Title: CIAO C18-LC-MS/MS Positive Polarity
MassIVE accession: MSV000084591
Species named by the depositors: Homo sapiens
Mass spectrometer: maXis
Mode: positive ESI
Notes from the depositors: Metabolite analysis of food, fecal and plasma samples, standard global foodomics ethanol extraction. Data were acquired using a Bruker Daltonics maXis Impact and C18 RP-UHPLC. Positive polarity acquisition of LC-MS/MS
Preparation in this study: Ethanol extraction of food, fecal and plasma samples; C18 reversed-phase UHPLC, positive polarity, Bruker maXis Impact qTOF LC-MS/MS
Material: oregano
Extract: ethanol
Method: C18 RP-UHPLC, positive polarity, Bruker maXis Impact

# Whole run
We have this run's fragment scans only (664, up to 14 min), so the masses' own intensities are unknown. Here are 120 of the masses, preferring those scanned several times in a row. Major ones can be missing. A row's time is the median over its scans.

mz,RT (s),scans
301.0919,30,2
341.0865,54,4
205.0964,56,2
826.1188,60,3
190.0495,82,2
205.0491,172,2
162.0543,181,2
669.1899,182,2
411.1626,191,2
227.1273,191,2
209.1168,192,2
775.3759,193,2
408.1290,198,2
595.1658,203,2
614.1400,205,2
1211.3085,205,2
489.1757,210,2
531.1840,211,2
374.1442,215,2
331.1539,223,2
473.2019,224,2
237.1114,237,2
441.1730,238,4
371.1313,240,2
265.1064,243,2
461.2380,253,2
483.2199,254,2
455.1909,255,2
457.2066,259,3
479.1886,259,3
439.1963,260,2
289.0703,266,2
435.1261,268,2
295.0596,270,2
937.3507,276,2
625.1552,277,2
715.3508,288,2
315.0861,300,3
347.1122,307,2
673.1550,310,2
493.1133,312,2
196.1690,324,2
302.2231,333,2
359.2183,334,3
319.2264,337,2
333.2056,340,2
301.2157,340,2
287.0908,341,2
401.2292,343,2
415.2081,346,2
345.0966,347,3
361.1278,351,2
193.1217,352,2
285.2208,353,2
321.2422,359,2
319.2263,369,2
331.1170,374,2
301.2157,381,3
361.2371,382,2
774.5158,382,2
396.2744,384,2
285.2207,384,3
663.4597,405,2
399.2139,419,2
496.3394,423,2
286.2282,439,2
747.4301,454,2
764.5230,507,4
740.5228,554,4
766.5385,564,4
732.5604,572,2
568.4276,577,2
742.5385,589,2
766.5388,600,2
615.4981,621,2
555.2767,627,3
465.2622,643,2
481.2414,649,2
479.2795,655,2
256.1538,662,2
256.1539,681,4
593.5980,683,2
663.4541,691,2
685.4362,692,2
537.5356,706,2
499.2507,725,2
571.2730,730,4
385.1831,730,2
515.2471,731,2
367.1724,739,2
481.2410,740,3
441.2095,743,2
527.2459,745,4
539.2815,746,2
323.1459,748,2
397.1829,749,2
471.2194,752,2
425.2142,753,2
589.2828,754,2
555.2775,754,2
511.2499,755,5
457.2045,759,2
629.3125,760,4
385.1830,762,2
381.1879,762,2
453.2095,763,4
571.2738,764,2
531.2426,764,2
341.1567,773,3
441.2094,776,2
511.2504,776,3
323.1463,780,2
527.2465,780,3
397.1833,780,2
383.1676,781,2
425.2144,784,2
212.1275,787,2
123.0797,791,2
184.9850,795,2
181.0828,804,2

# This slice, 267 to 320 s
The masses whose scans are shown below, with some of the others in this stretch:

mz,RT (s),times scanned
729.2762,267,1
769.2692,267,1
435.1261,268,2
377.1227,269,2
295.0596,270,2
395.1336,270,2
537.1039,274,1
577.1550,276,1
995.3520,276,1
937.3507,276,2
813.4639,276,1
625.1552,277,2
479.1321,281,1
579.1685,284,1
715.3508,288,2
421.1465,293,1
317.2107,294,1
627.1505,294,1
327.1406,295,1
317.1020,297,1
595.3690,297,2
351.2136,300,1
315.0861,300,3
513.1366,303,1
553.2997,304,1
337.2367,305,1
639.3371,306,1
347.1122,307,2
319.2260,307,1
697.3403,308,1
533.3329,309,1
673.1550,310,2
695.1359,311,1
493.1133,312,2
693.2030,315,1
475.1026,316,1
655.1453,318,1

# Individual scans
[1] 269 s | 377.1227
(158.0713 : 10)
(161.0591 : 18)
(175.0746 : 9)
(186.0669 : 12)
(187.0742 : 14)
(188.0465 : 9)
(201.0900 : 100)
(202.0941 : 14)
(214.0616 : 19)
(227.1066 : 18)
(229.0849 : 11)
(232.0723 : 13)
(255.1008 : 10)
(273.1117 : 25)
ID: Ion C19H21O8+, likely [M+H]+ of C19H20O8; structure open. Estimated probability 0.78.
Peaks: 273.1117 = C16H17O4+; 255.1008 = C16H15O3+; 232.0723 = C13H12O4+•; 229.0849 = C14H13O3+; 227.1066 = C15H15O2+; 214.0616 = C13H10O3+•; 201.0900 = C13H13O2+; 187.0742 = C12H11O2+; 186.0669 = C12H10O2+•; 175.0746 = C11H11O2+; 161.0591 = C10H9O2+; 158.0713 = C11H10O+•

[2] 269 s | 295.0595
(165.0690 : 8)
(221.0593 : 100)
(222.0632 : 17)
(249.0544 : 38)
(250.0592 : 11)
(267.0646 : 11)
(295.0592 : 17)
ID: Ion formula C17H11O5+; adduct and structure open. Estimated probability 1.00.
Peaks: 295.0592 = C17H11O5+ precursor; 267.0646 = C16H11O4+; 249.0544 = C16H9O3+; 221.0593 = C15H9O2+; 165.0690 = C13H9+

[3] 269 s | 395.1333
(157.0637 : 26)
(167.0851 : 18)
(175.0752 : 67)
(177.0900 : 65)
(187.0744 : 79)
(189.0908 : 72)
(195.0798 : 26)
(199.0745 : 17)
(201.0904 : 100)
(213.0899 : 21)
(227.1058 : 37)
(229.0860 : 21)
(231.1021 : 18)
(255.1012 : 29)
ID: Ion C19H23O9+, likely [M+H]+ of C19H22O9; structure open. Estimated probability 0.92.
Peaks: 255.1012 = C16H15O3+; 229.0860 = C14H13O3+; 227.1058 = C15H15O2+; 213.0899 = C14H13O2+; 201.0904 = C13H13O2+; 199.0745 = C13H11O2+; 195.0798 = C14H11O+; 189.0908 = C12H13O2+; 187.0744 = C12H11O2+; 177.0900 = C11H13O2+; 175.0752 = C11H11O2+; 167.0851 = C13H11+; 157.0637 = C11H9O+

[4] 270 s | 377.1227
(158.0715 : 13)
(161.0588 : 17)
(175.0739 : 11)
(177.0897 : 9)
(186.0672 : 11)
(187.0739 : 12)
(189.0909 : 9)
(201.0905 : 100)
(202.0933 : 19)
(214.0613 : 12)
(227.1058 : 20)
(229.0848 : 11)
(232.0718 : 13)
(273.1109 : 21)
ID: Appears at about the same time as scan 3, and the two masses fit one molecule, C19H22O9, as [M+H]+ there and [M+H-H2O]+ here. The ion is then C19H21O8+.
Peaks: 273.1109 = C16H17O4+; 232.0718 = C13H12O4+•; 229.0848 = C14H13O3+; 227.1058 = C15H15O2+; 214.0613 = C13H10O3+•; 201.0905 = C13H13O2+; 189.0909 = C12H13O2+; 187.0739 = C12H11O2+; 186.0672 = C12H10O2+•; 177.0897 = C11H13O2+; 175.0739 = C11H11O2+; 161.0588 = C10H9O2+; 158.0715 = C11H10O+•

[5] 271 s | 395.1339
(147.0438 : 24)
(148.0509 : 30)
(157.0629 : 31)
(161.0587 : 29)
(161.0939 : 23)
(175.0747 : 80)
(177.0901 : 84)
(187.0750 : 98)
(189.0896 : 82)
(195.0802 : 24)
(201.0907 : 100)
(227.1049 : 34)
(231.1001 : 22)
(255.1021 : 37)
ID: Ion C19H23O9+, likely [M+H]+ of C19H22O9; structure open. Estimated probability 0.91.
Peaks: 231.1001 = C14H15O3+; 227.1049 = C15H15O2+; 201.0907 = C13H13O2+; 195.0802 = C14H11O+; 189.0896 = C12H13O2+; 187.0750 = C12H11O2+; 177.0901 = C11H13O2+; 175.0747 = C11H11O2+; 161.0587 = C10H9O2+; 148.0509 = C9H8O2+•; 147.0438 = C9H7O2+

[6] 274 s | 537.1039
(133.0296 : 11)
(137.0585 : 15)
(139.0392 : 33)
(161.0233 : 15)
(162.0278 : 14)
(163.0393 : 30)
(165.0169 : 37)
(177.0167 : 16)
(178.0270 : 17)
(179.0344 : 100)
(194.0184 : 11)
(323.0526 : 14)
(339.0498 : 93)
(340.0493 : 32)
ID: Ion C27H21O12+, likely [M+H]+ of C27H20O12; structure open. Estimated probability 0.92.
Possible structures for C27H20O12 [M+H]+ (probability): Sagecoumarin, O=C(C=Cc1ccc(Oc2cc3cc(O)c(O)cc3oc2=O)c(O)c1)OC(Cc1ccc(O)c(O)c1)C(=O)O 0.23; none of these 0.77
Peaks: 339.0498 = C18H11O7+; 323.0526 = C18H11O6+; 177.0167 = C9H5O4+; 165.0169 = C8H5O4+; 163.0393 = C9H7O3+; 161.0233 = C9H5O3+; 139.0392 = C7H7O3+

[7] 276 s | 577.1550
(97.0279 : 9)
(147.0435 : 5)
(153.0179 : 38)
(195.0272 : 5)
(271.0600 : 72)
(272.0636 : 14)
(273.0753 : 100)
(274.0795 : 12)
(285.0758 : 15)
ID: Ion formula probably C27H29O14+. Estimated probability 0.84.
Peaks: 285.0758 = C16H13O5+; 273.0753 = C15H13O5+; 271.0600 = C15H11O5+; 195.0272 = C9H7O5+; 153.0179 = C7H5O4+; 147.0435 = C9H7O2+; 97.0279 = C5H5O2+

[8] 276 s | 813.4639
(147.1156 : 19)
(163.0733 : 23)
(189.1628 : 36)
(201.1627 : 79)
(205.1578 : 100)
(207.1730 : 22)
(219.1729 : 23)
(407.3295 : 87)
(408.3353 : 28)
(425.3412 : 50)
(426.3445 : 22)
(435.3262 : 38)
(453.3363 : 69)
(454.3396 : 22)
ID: [M+H]+ of C42H68O15; a weak lead is CC1(C)CCC2(C(=O)OC3OC(COC4OC(CO)C(O)C(O)C4O)C(O)C(O)C3O)CCC3(C)C(=CCC4C5(C)CC(O)C(O)C(C)(C)C5CCC43C)C2C1O or something close to it. Estimated probability 0.52. Class: Prenol lipids.
Peaks: 453.3363 = C30H45O3+; 435.3262 = C30H43O2+; 425.3412 = C29H45O2+; 407.3295 = C29H43O+; 219.1729 = C15H23O+; 207.1730 = C14H23O+; 205.1578 = C14H21O+; 201.1627 = C15H21+; 189.1628 = C14H21+; 147.1156 = C11H15+

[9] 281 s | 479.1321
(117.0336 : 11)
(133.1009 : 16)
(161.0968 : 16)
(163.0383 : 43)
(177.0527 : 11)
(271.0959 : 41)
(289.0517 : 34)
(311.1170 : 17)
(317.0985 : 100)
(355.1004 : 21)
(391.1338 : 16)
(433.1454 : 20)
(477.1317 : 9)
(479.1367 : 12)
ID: Small ions: 133.1009 C10H13+.

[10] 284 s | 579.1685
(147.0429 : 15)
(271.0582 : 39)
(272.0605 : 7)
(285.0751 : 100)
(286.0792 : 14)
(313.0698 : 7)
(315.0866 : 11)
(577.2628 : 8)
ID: [M+H]+ of C27H30O14; a weak lead is Rhoifolin, CC1OC(OC2C(Oc3cc(O)c4c(=O)cc(-c5ccc(O)cc5)oc4c3)OC(CO)C(O)C2O)C(O)C(O)C1O or something close to it. Estimated probability 0.58. Class: Flavonoids.
Peaks: 315.0866 = C17H15O6+; 313.0698 = C17H13O6+; 285.0751 = C16H13O5+; 271.0582 = C15H11O5+; 147.0429 = C9H7O2+

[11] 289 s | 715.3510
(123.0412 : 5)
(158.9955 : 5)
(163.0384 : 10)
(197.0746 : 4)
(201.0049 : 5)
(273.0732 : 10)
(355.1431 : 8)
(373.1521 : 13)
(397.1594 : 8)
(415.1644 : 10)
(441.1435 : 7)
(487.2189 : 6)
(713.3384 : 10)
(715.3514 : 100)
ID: Best formula C38H44F2N8O4 as [M+H]+; not identified further.
Peaks: 715.3514 = C38H45F2N8O4+ precursor; 201.0049 = C5H2FN4O4+; 197.0746 = C14H10F+; 158.9955 = C5H2FNO4+•

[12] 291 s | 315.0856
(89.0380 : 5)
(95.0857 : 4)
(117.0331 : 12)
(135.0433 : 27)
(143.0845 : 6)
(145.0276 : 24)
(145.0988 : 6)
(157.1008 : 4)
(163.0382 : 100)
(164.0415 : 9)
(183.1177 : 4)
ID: Ion C17H15O6+, likely [M+H]+ of C17H14O6; structure open. Estimated probability 0.78.
Possible structures for C17H14O6 [M+H]+ (probability): 3,4-Dihydroxycinnamoyl-(Z)-2-(3,4-dihydroxyphenyl)ethenol, O=C(C=Cc1ccc(O)c(O)c1)OC=Cc1ccc(O)c(O)c1 0.27; O=C(C=Cc1ccc(O)c(O)c1)Cc1ccc(O)cc1C(=O)O 0.06; O=C(C=Cc1ccc(O)c(O)c1)OC=Cc1cc(O)cc(O)c1 0.04; none of these 0.63
Peaks: 163.0382 = C9H7O3+; 145.0276 = C9H5O2+; 143.0845 = C11H11+; 135.0433 = C8H7O2+; 117.0331 = C8H5O+; 89.0380 = C7H5+

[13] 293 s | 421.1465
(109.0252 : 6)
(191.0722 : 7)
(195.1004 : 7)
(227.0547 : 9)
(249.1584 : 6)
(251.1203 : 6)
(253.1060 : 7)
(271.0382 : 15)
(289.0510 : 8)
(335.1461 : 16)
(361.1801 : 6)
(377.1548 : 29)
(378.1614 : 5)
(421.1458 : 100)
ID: Ion formula probably C19H26NaO9+. Estimated probability 0.77.
Possible structures for C19H26O9 [M+Na]+ (probability): Cc1ccc(C(C)C)cc1OC1OC(COC(=O)CC(=O)O)C(O)C(O)C1O 0.13; none of these 0.87
Peaks: 421.1458 = C19H26NaO9+ precursor; 377.1548 = C18H26NaO7+; 335.1461 = C16H24NaO6+; 289.0510 = C9H14NaO9+; 253.1060 = C13H17O5+; 227.0547 = C10H11O6+; 195.1004 = C11H15O3+; 109.0252 = C4H6NaO2+

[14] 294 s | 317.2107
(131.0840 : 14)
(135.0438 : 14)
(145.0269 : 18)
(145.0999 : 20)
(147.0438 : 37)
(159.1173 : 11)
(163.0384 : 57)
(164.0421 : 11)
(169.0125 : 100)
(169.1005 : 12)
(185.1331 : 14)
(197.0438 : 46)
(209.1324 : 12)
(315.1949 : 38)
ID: Ion formula probably C20H29O3+.

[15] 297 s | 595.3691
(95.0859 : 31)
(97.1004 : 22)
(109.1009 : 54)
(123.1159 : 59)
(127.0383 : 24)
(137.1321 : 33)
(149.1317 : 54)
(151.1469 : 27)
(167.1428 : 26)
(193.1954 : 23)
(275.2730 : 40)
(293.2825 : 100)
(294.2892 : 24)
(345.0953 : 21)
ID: Ion formula probably C29H55O12+. Estimated probability 0.50.
Peaks: 293.2825 = C20H37O+; 275.2730 = C20H35+; 193.1954 = C14H25+; 167.1428 = C11H19O+; 151.1469 = C11H19+; 149.1317 = C11H17+; 137.1321 = C10H17+; 127.0383 = C6H7O3+; 123.1159 = C9H15+; 109.1009 = C8H13+; 97.1004 = C7H13+; 95.0859 = C7H11+

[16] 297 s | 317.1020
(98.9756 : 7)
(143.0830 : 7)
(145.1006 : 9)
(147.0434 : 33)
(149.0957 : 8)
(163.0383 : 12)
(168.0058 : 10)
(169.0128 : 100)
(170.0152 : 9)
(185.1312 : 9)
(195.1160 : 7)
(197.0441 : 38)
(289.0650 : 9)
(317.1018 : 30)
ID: Ion formula probably C17H17O6+. Estimated probability 0.66.
Possible structures for C17H16O6 [M+H]+ (probability): 4',6-Dihydroxy-5,7-dimethoxyflavanone, COc1cc2c(c(OC)c1O)C(=O)CC(c1ccc(O)cc1)O2 0.47; none of these 0.53
Peaks: 317.1018 = C17H17O6+ precursor; 197.0441 = C9H9O5+; 195.1160 = C15H15+; 185.1312 = C14H17+; 169.0128 = C7H5O5+; 163.0383 = C9H7O3+; 149.0957 = C10H13O+; 147.0434 = C9H7O2+; 145.1006 = C11H13+

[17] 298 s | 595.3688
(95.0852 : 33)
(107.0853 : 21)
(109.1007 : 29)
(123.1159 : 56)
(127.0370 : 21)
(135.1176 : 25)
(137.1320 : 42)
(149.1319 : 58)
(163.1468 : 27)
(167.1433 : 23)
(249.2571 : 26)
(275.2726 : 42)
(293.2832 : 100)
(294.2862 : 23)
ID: Ion formula probably C29H55O12+. Estimated probability 0.50.
Peaks: 293.2832 = C20H37O+; 275.2726 = C20H35+; 249.2571 = C18H33+; 167.1433 = C11H19O+; 163.1468 = C12H19+; 149.1319 = C11H17+; 137.1320 = C10H17+; 123.1159 = C9H15+; 109.1007 = C8H13+; 107.0853 = C8H11+; 95.0852 = C7H11+

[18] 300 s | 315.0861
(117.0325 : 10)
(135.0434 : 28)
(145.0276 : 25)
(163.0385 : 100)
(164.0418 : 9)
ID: Ion C17H15O6+, likely [M+H]+ of C17H14O6; structure open. Estimated probability 0.82.
Possible structures for C17H14O6 [M+H]+ (probability): 3,4-Dihydroxycinnamoyl-(Z)-2-(3,4-dihydroxyphenyl)ethenol, O=C(C=Cc1ccc(O)c(O)c1)OC=Cc1ccc(O)c(O)c1 0.27; O=C(C=Cc1ccc(O)c(O)c1)Cc1ccc(O)cc1C(=O)O 0.06; O=C(C=Cc1ccc(O)c(O)c1)OC=Cc1cc(O)cc(O)c1 0.04; none of these 0.63
Peaks: 163.0385 = C9H7O3+; 145.0276 = C9H5O2+; 135.0434 = C8H7O2+; 117.0325 = C8H5O+

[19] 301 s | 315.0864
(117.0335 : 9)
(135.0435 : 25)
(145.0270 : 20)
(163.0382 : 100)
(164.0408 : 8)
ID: Ion C17H15O6+, likely [M+H]+ of C17H14O6; structure open. Estimated probability 0.79.
Possible structures for C17H14O6 [M+H]+ (probability): 3,4-Dihydroxycinnamoyl-(Z)-2-(3,4-dihydroxyphenyl)ethenol, O=C(C=Cc1ccc(O)c(O)c1)OC=Cc1ccc(O)c(O)c1 0.27; O=C(C=Cc1ccc(O)c(O)c1)Cc1ccc(O)cc1C(=O)O 0.06; O=C(C=Cc1ccc(O)c(O)c1)OC=Cc1cc(O)cc(O)c1 0.04; none of these 0.63
Peaks: 163.0382 = C9H7O3+; 145.0270 = C9H5O2+; 135.0435 = C8H7O2+; 117.0335 = C8H5O+

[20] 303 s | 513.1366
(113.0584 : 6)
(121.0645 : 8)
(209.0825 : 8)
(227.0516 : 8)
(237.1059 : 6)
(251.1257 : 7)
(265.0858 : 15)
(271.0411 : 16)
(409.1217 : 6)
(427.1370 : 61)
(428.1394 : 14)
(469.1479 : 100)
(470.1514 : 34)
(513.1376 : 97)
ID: Losses from the precursor: CO2 to 469.1479, C3H2O3 to 427.1370. Small ions: 121.0645 C8H9O+.

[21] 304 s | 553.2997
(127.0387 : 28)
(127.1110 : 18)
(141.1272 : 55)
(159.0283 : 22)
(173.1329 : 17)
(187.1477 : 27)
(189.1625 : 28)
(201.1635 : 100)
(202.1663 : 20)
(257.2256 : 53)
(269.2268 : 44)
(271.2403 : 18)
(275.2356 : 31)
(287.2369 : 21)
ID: Ion formula C29H45O10+; adduct and structure open. Estimated probability 0.92.
Possible structures (probability): C=C1C(OC2OC(CO)C(O)C(O)C2O)CC2C(C)(C)C(O)CCC2(C)C1CCC(C)=CCOC(=O)CC(=O)O as [M+H-H2O]+ 0.18; C=CC1(C)CCC2C(=CCC3C(C)(COC4OC(COC(=O)CC(=O)O)C(O)C(O)C4O)C(O)CCC23C)C1 as [M+H]+ (in silico) 0.07; none of these 0.75
Peaks: 287.2369 = C20H31O+; 275.2356 = C19H31O+; 271.2403 = C20H31+; 269.2268 = C20H29+; 257.2256 = C19H29+; 201.1635 = C15H21+; 189.1625 = C14H21+; 187.1477 = C14H19+; 159.0283 = C6H7O5+; 141.1272 = C9H17O+; 127.1110 = C8H15O+; 127.0387 = C6H7O3+

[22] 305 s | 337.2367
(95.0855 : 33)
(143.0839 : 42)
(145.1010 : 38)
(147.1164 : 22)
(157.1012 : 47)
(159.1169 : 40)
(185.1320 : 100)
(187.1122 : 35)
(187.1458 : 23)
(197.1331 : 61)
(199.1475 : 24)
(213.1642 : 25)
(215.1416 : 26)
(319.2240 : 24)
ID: Ion C20H33O4+, likely [M+H]+ of C20H32O4; structure open. Estimated probability 0.87.
Peaks: 319.2240 = C20H31O3+; 185.1320 = C14H17+; 159.1169 = C12H15+; 157.1012 = C12H13+; 147.1164 = C11H15+; 145.1010 = C11H13+; 95.0855 = C7H11+

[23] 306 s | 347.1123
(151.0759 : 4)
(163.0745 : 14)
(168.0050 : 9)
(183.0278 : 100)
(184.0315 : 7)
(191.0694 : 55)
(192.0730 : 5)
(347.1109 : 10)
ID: Ion C18H19O7+, likely [M+H]+ of C18H18O7; structure open. Estimated probability 1.00.
Peaks: 347.1109 = C18H19O7+ precursor; 191.0694 = C11H11O3+; 183.0278 = C8H7O5+; 163.0745 = C10H11O2+

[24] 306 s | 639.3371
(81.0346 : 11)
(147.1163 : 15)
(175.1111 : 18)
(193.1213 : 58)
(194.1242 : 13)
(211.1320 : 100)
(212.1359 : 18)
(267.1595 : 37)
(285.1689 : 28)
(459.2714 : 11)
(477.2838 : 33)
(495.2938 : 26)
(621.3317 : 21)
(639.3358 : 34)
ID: Losses from the precursor: C6H10O5 to 477.2838, C6H12O6 to 459.2714. Small ions: 147.1163 C11H15+.

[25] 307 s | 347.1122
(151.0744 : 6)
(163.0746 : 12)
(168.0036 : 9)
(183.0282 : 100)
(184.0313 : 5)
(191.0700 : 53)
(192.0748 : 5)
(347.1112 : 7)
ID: Level 3: related to the [M+H]+ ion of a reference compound, COc1ccc2c(c1)OC(c1cccc(OC)c1OC)CC2=O, with +O2 (+31.9898 Da). Ion C18H19O7+, neutral C18H18O7. The scaffold is a hypothesis.
Peaks: 347.1112 = C18H19O7+ precursor; 191.0700 = C11H11O3+; 183.0282 = C8H7O5+; 163.0746 = C10H11O2+

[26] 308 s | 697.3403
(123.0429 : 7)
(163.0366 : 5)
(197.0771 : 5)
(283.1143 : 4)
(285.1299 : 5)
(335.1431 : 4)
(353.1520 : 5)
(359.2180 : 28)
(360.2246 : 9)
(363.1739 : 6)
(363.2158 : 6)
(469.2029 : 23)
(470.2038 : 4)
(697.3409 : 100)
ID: Tentative formulas, best first: C33H54NaO14+ 0.13.

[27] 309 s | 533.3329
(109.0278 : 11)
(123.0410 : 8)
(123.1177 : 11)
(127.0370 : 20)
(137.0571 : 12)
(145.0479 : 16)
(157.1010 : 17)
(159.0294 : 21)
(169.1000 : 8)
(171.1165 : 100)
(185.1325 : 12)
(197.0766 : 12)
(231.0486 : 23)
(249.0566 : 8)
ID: Small ions: 171.1165 C13H15+, 169.1000 C13H13+, 157.1010 C12H13+.

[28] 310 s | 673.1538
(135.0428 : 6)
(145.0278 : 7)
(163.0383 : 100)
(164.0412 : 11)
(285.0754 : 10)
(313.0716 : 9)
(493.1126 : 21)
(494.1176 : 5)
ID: Ion C35H29O14+, likely [M+H]+ of C35H28O14; structure open. Estimated probability 0.92.
Possible structures for C35H28O14 [M+H]+ (probability): O=C(C=Cc1ccc(O)c(O)c1)OC(Cc1ccc(O)c2c1C(C(=O)OC=Cc1ccc(O)c(O)c1)C(c1ccc(O)c(O)c1)O2)C(=O)O (in silico) 0.11; none of these 0.89
Peaks: 493.1126 = C26H21O10+; 285.0754 = C16H13O5+; 163.0383 = C9H7O3+; 145.0278 = C9H5O2+; 135.0428 = C8H7O2+

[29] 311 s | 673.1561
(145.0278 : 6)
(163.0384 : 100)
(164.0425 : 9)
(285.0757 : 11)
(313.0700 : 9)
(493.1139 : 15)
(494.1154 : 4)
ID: Ion C35H29O14+, likely [M+H]+ of C35H28O14; structure open. Estimated probability 0.92.
Possible structures for C35H28O14 [M+H]+ (probability): O=C(C=Cc1ccc(O)c(O)c1)OC(Cc1ccc(O)c2c1C(C(=O)OC=Cc1ccc(O)c(O)c1)C(c1ccc(O)c(O)c1)O2)C(=O)O (in silico) 0.11; none of these 0.89
Peaks: 493.1139 = C26H21O10+; 313.0700 = C17H13O6+; 285.0757 = C16H13O5+; 163.0384 = C9H7O3+; 145.0278 = C9H5O2+

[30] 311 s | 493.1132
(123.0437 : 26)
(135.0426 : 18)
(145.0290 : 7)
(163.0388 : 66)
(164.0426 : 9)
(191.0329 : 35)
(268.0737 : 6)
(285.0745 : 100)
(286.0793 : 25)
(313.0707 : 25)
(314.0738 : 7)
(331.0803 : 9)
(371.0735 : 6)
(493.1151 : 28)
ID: Ion C26H21O10+, likely [M+H]+ of C26H20O10; structure open. Estimated probability 0.79.
Possible structures for C26H20O10 [M+H]+ (probability): O=C(O)C=Cc1ccc2c(c1)OC(c1ccc(O)c(O)c1)C(c1cc(O)c(O)cc1C=CC(=O)O)O2 0.09; O=C(O)C=Cc1ccc2c(c1)OC(c1cc(O)c(O)cc1C=CC(=O)O)C(c1ccc(O)c(O)c1)O2 0.08; none of these 0.83
Peaks: 493.1151 = C26H21O10+ precursor; 371.0735 = C19H15O8+; 331.0803 = C17H15O7+; 313.0707 = C17H13O6+; 285.0745 = C16H13O5+; 191.0329 = C10H7O4+; 163.0388 = C9H7O3+; 135.0426 = C8H7O2+

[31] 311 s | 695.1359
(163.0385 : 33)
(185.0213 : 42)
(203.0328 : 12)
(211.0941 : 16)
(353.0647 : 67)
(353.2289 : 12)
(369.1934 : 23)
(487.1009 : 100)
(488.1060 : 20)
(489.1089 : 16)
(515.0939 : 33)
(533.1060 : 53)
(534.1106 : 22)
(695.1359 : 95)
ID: Appears at about the same time as scan 28, and the two masses fit one molecule, C35H28O14, as [M+H]+ there and [M+Na]+ here. That would make the ion C35H28NaO14+.
Peaks: 695.1359 = C35H28NaO14+ precursor; 353.0647 = C19H13O7+; 203.0328 = C11H7O4+; 185.0213 = C9H6NaO3+; 163.0385 = C9H7O3+

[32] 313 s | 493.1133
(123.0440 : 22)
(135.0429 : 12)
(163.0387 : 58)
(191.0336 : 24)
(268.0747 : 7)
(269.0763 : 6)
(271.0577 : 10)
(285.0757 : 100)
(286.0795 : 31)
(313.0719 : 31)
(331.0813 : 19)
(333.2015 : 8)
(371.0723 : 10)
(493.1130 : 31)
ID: Ion formula probably C26H21O10+. Estimated probability 0.82.
Possible structures for C26H20O10 [M+H]+ (probability): Salvianolic acid C, O=C(C=Cc1ccc(O)c2oc(-c3ccc(O)c(O)c3)cc12)OC(Cc1ccc(O)c(O)c1)C(=O)O 0.05; O=C(O)C=Cc1ccc(OC2Oc3ccc(C=CC(=O)O)cc3OC2c2ccc(O)c(O)c2)c(O)c1 0.04; O=C(C=Cc1ccc2c(c1)OC(c1ccc(O)c(O)c1)C(C(=O)O)O2)OC=Cc1ccc(O)c(O)c1 0.04; O=C(C=Cc1ccc2c(c1)OC(C(=O)O)C(c1ccc(O)c(O)c1)O2)OC=Cc1ccc(O)c(O)c1 0.03; O=C(O)C=Cc1ccc2c(c1)OC(c1ccc(O)c(O)c1)C(c1cc(O)c(O)cc1C=CC(=O)O)O2 0.03; none of these 0.81
Peaks: 493.1130 = C26H21O10+ precursor; 371.0723 = C19H15O8+; 331.0813 = C17H15O7+; 285.0757 = C16H13O5+; 271.0577 = C15H11O5+; 191.0336 = C10H7O4+; 163.0387 = C9H7O3+; 135.0429 = C8H7O2+

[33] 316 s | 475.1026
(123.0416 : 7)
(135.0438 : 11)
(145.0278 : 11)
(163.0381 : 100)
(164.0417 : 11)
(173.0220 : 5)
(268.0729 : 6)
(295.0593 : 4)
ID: Ion formula probably C26H19O9+. Estimated probability 0.75.
Peaks: 295.0593 = C17H11O5+; 163.0381 = C9H7O3+; 145.0278 = C9H5O2+; 135.0438 = C8H7O2+

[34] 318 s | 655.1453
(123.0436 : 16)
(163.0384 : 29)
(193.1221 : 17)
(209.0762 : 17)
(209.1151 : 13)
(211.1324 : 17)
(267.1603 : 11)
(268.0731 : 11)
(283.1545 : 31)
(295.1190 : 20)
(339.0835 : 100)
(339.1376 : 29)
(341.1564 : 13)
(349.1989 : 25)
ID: No confident match or formula.

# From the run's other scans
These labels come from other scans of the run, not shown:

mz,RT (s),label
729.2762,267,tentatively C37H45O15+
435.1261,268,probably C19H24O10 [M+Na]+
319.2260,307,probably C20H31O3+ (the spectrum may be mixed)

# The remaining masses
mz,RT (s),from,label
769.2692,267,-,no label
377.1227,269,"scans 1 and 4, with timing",probably [M+H-H2O]+ of the molecule that gives 395.1336 (C19H22O9)
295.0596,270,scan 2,C17H11O5+
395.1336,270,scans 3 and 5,probably C19H22O9 [M+H]+
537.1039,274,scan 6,probably C27H20O12 [M+H]+
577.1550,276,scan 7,tentatively C27H29O14+
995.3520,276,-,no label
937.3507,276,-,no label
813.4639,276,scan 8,"tentatively CC1(C)CCC2(C(=O)OC3OC(COC4OC(CO)C(O)C(O)C4O)C(O)C(O)C3O)CCC3(C)C(=CCC4C5(C)CC(O)C(O)C(C)(C)C5CCC43C)C2C1O or an isomer, C42H68O15 [M+H]+"
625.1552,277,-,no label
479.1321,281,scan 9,no label
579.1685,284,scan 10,"tentatively Rhoifolin or an isomer, C27H30O14 [M+H]+"
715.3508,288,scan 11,probably C38H44F2N8O4 [M+H]+
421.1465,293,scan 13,tentatively C19H26NaO9+
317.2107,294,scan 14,tentatively C20H29O3+
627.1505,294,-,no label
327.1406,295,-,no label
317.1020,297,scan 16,tentatively C17H17O6+
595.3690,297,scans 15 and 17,tentatively C29H55O12+
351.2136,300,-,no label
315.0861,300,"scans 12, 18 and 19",probably C17H14O6 [M+H]+
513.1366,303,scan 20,no label
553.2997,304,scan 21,C29H45O10+
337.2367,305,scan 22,probably C20H32O4 [M+H]+
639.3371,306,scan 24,no label
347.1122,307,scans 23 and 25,probably C18H18O7 [M+H]+
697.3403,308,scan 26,no label
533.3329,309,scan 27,no label
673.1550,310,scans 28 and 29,probably C35H28O14 [M+H]+
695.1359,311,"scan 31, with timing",probably [M+Na]+ of the molecule that gives 673.1550 (C35H28O14)
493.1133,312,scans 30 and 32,probably C26H20O10 [M+H]+
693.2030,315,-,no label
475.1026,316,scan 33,tentatively C26H19O9+
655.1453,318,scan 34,no label

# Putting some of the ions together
- At 270 s, 2 masses probably come from one molecule, C19H22O9: 395.1336 [M+H]+ and 377.1227 [M+H-H2O]+.
- At 310 s, 2 masses probably come from one molecule, C35H28O14: 673.1550 [M+H]+ and 695.1359 [M+Na]+.